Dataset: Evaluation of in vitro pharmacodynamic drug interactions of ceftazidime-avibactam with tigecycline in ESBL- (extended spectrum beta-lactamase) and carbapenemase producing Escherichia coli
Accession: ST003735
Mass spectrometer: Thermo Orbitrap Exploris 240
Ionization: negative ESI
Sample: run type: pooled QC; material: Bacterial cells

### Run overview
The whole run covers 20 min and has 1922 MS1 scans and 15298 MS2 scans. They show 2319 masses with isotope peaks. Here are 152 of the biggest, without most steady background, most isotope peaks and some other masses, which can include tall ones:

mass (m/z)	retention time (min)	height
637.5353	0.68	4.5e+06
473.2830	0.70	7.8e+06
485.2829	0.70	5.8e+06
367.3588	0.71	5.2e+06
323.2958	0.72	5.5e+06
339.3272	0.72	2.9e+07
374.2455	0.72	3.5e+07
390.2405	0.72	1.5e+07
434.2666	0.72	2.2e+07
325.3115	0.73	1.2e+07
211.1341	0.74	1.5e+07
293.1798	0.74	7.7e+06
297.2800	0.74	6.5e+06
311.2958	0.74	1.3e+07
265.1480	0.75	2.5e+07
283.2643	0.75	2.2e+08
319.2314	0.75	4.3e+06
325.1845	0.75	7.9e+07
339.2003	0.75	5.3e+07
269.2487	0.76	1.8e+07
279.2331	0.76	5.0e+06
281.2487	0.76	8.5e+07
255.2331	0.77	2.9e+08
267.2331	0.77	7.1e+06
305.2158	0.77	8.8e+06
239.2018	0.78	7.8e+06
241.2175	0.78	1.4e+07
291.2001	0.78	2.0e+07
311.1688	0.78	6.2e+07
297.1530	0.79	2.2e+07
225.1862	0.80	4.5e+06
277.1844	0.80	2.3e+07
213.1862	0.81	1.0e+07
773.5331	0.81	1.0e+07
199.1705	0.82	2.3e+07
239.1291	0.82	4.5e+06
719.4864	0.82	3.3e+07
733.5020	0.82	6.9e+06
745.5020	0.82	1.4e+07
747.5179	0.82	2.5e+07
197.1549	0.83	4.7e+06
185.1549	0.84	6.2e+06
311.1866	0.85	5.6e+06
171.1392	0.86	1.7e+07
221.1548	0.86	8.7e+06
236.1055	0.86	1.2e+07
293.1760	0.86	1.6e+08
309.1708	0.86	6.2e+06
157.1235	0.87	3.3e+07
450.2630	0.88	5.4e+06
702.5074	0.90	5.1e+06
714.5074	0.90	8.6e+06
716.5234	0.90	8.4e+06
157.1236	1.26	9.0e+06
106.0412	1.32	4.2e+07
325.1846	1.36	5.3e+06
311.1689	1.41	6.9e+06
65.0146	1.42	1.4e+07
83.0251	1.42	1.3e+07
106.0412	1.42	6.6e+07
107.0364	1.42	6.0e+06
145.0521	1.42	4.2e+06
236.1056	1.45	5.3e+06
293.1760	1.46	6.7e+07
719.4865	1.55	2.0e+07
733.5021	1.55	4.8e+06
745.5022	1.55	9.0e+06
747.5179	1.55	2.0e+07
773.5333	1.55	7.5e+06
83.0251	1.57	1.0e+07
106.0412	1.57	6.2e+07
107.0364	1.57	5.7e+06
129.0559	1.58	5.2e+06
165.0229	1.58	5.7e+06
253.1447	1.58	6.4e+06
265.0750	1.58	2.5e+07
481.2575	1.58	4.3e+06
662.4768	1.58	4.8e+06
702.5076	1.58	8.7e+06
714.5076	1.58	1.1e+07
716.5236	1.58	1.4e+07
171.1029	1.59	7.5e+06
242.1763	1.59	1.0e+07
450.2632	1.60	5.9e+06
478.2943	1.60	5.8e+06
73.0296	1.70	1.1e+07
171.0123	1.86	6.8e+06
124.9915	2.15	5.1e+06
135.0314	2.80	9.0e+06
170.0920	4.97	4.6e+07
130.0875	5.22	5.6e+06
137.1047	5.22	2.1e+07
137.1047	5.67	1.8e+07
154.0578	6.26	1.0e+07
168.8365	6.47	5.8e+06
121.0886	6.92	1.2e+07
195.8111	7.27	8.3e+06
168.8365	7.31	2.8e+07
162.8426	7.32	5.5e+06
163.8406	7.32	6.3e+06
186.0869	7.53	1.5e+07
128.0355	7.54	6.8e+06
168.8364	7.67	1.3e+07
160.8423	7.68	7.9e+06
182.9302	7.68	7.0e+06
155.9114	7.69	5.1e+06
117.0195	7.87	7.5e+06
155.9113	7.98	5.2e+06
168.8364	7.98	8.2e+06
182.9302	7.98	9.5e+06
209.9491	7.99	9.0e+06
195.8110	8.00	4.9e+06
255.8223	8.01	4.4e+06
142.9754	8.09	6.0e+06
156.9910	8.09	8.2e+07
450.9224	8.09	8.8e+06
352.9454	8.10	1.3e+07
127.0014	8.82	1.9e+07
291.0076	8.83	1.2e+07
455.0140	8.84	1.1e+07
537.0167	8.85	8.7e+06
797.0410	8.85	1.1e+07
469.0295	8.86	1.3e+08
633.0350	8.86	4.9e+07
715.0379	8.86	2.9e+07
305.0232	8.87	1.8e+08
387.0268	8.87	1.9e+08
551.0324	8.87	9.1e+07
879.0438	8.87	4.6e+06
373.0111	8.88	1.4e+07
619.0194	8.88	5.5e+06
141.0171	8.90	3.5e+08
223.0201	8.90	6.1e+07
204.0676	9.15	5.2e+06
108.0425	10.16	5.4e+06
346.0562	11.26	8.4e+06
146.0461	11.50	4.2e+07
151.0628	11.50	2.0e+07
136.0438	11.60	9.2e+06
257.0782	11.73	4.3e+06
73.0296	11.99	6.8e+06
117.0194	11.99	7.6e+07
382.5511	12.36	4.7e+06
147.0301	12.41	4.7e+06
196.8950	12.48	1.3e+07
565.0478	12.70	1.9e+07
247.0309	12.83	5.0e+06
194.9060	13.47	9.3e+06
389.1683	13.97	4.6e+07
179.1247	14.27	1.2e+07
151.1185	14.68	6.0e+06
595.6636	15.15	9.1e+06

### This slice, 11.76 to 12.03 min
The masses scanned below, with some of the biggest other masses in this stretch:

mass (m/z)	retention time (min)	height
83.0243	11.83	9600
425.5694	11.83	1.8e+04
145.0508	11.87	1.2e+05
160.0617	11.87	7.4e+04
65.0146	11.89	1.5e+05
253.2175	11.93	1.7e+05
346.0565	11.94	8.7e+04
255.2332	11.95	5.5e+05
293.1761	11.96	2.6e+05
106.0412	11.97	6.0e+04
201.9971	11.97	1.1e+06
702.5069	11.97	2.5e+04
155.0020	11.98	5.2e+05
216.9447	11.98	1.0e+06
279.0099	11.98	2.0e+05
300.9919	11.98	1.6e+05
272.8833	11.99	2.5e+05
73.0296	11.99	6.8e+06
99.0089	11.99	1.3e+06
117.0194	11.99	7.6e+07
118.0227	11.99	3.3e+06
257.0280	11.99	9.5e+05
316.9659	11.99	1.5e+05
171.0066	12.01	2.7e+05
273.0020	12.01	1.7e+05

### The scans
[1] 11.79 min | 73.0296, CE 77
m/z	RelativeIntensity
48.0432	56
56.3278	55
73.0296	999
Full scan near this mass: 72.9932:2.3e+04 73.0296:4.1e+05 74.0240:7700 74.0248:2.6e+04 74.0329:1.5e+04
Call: Ion formula C3H5O2-; adduct and structure open. This scan alone may not settle the call.

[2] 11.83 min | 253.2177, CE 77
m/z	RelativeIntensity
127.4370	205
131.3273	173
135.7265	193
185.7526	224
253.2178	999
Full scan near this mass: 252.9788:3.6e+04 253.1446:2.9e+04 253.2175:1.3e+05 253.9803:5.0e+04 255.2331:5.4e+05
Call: Ion formula C16H29O2-; adduct and structure open. This scan alone may not settle the call.

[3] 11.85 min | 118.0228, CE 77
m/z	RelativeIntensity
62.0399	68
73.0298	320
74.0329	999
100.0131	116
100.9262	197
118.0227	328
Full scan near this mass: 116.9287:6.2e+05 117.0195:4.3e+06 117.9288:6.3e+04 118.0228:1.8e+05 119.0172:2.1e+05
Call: Ion formula C4H5O4-; adduct and structure open. The selected precursor is its M+1 isotope peak.

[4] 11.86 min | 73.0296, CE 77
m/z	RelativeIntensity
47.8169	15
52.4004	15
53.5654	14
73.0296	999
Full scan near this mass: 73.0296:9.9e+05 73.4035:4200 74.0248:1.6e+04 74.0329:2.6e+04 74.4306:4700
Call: Best ion formula, uncertain: C3H5O2-. This scan alone may not settle the call.

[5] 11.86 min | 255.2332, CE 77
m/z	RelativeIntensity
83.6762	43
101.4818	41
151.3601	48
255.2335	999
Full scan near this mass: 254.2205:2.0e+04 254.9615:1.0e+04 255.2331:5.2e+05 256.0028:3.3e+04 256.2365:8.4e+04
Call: Ion formula C16H31O2-; adduct and structure open. This scan alone may not settle the call.

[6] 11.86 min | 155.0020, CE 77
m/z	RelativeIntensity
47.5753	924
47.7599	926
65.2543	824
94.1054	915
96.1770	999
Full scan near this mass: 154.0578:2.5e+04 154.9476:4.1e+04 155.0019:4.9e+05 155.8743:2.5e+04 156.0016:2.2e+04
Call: Best ion formula, uncertain: C3H7O5S-. This scan alone may not settle the call. Much of the strong signal is not assigned to this ion.

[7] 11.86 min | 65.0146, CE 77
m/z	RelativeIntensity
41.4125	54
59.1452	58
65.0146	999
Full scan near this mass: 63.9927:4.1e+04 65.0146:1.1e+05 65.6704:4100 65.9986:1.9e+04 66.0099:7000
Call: Ion formula C3HN2-; adduct and structure open. This scan alone may not settle the call.

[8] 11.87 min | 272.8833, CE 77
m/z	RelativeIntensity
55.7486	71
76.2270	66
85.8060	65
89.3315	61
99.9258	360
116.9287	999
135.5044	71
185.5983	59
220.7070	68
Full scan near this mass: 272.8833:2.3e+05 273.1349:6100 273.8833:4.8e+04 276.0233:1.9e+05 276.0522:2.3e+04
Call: Likely inorganic or metal-containing ion. This scan alone may not settle the call. Confidence 0.78.

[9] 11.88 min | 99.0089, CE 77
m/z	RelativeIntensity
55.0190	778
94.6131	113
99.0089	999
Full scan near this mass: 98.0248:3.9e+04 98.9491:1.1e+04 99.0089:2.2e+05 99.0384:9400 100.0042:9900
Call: Ion C4H3O3-, likely [M-H]- of C4H4O3; structure open. This scan alone may not settle the call. Confidence 0.88.
Fragment ions: 99.0089: precursor; 55.0190: C3H3O- loss of CO2
Structure candidates for C4H4O3 [M-H]-, most likely first: Succinic anhydride, O=C1CCC(=O)O1 0.31; other 0.69

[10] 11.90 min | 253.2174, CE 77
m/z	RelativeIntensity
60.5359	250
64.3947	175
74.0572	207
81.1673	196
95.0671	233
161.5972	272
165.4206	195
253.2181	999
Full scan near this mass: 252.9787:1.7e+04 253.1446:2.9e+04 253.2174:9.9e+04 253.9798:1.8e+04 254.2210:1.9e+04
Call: Best ion formula, uncertain: C16H29O2-. This scan alone may not settle the call. Much of the strong signal is not assigned to this ion.

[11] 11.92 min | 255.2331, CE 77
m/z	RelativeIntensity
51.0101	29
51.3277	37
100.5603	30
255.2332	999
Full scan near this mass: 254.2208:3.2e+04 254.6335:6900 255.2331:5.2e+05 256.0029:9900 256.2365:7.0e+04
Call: Ion formula C16H31O2-; adduct and structure open. This scan alone may not settle the call.

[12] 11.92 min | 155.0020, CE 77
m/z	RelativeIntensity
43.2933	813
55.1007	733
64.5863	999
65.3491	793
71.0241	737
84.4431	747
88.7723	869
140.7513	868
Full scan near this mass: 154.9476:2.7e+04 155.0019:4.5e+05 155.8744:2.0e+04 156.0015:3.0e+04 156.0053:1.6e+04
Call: Best ion formula, uncertain: C3H7O5S-. This scan alone may not settle the call. Much of the strong signal is not assigned to this ion.

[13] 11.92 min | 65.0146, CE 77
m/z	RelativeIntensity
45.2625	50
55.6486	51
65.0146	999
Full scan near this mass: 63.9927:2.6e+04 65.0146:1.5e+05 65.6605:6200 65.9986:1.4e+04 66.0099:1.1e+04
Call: Best ion formula, uncertain: C3HN2-. This scan alone may not settle the call.

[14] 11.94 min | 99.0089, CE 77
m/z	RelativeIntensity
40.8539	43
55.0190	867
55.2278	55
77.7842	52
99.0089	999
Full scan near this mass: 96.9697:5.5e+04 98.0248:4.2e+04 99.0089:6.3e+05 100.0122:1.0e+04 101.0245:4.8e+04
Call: Ion C4H3O3-, likely [M-H]- of C4H4O3; structure open. This scan alone may not settle the call. Confidence 0.90.
Fragment ions: 99.0089: precursor; 55.0190: C3H3O- loss of CO2
Structure candidates for C4H4O3 [M-H]-, most likely first: Succinic anhydride, O=C1CCC(=O)O1 0.31; other 0.69

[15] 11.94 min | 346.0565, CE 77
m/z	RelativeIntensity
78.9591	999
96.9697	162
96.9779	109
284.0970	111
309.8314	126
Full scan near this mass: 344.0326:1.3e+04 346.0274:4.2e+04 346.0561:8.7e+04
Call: Ion C10H13N5O7P-, likely [M-H]- of C10H14N5O7P; structure open. Confidence 0.90.
Fragment ions: 96.9697: H2O4P-; 78.9591: O3P-

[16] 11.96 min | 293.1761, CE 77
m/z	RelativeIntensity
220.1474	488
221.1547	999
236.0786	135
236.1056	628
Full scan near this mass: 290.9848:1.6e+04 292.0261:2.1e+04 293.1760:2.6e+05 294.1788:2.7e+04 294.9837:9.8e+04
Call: Ion C17H25O4-, likely [M-H]- of C17H26O4; structure open. Confidence 0.97.
Fragment ions: 236.1056: C13H16O4-•; 221.1547: C14H21O2- loss of C3H4O2; 220.1474: C14H20O2-•
Structure candidates for C17H26O4 [M-H]-, most likely first: CC(C)(C)C1=CC(O)(CCC(=O)O)C=C(C(C)(C)C)C1=O 0.36; CCOC(=O)C1=CC(O)(C(C)(C)C)C(=O)C(C(C)(C)C)=C1 0.04; (3,5-ditert-butyl-4-hydroxyphenyl) 3-hydroxypropanoate, CC(C)(C)c1cc(OC(=O)CCO)cc(C(C)(C)C)c1O 0.04; other 0.56

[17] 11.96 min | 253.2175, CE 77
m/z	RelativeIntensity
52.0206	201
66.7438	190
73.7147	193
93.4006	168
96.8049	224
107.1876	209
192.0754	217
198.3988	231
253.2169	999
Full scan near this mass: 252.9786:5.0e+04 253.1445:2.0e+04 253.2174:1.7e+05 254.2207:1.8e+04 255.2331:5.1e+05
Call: Ion formula C16H29O2-; adduct and structure open. This scan alone may not settle the call. Much of the strong signal is not assigned to this ion.

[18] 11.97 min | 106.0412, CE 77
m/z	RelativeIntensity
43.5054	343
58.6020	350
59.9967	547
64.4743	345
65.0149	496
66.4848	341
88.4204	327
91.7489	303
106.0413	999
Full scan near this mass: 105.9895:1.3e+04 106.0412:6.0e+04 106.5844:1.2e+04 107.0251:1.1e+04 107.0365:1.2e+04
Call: Best ion formula, uncertain: C5H4N3-. This scan alone may not settle the call. Much of the strong signal is not assigned to this ion.

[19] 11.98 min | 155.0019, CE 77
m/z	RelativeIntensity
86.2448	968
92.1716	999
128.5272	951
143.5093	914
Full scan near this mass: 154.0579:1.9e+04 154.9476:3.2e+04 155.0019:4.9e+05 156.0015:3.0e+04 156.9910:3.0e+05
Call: Best ion formula, uncertain: C3H7O5S-. This scan alone may not settle the call. Much of the strong signal is not assigned to this ion.

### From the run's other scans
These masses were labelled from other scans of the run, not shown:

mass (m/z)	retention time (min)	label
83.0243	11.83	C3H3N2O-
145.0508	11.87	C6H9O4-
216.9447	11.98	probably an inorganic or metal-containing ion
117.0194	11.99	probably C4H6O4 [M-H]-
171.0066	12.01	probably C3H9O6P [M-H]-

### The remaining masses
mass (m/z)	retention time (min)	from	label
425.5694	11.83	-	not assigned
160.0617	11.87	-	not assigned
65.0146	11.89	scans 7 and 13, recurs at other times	probably C3HN2- (perhaps background, or a peak's tail)
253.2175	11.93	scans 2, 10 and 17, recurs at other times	probably C16H29O2- (perhaps background, or a peak's tail)
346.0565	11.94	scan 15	probably C10H14N5O7P [M-H]-
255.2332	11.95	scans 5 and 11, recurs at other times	probably C16H31O2- (perhaps background, or a peak's tail)
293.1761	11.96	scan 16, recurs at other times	probably C17H26O4 [M-H]- (perhaps background, or a peak's tail)
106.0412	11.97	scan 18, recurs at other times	tentatively C5H4N3- (the spectrum may be mixed) (perhaps background, or a peak's tail)
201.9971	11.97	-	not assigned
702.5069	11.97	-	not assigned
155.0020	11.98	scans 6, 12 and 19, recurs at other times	tentatively C3H7O5S- (the spectrum may be mixed) (perhaps background, or a peak's tail)
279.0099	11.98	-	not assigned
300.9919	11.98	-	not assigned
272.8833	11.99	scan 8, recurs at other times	probably an inorganic or metal-containing ion (perhaps background, or a peak's tail)
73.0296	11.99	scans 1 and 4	probably C3H5O2-
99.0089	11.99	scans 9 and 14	probably C4H4O3 [M-H]-
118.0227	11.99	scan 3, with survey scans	probably an isotope peak of 117.0194
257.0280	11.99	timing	probably [2M+Na-2H]- of the molecule that gives 117.0194 (C4H6O4)
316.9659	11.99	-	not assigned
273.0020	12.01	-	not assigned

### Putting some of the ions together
- At 11.99 min, 2 masses probably come from one molecule, C4H6O4: 117.0194 [M-H]- and 257.0280 [2M+Na-2H]-.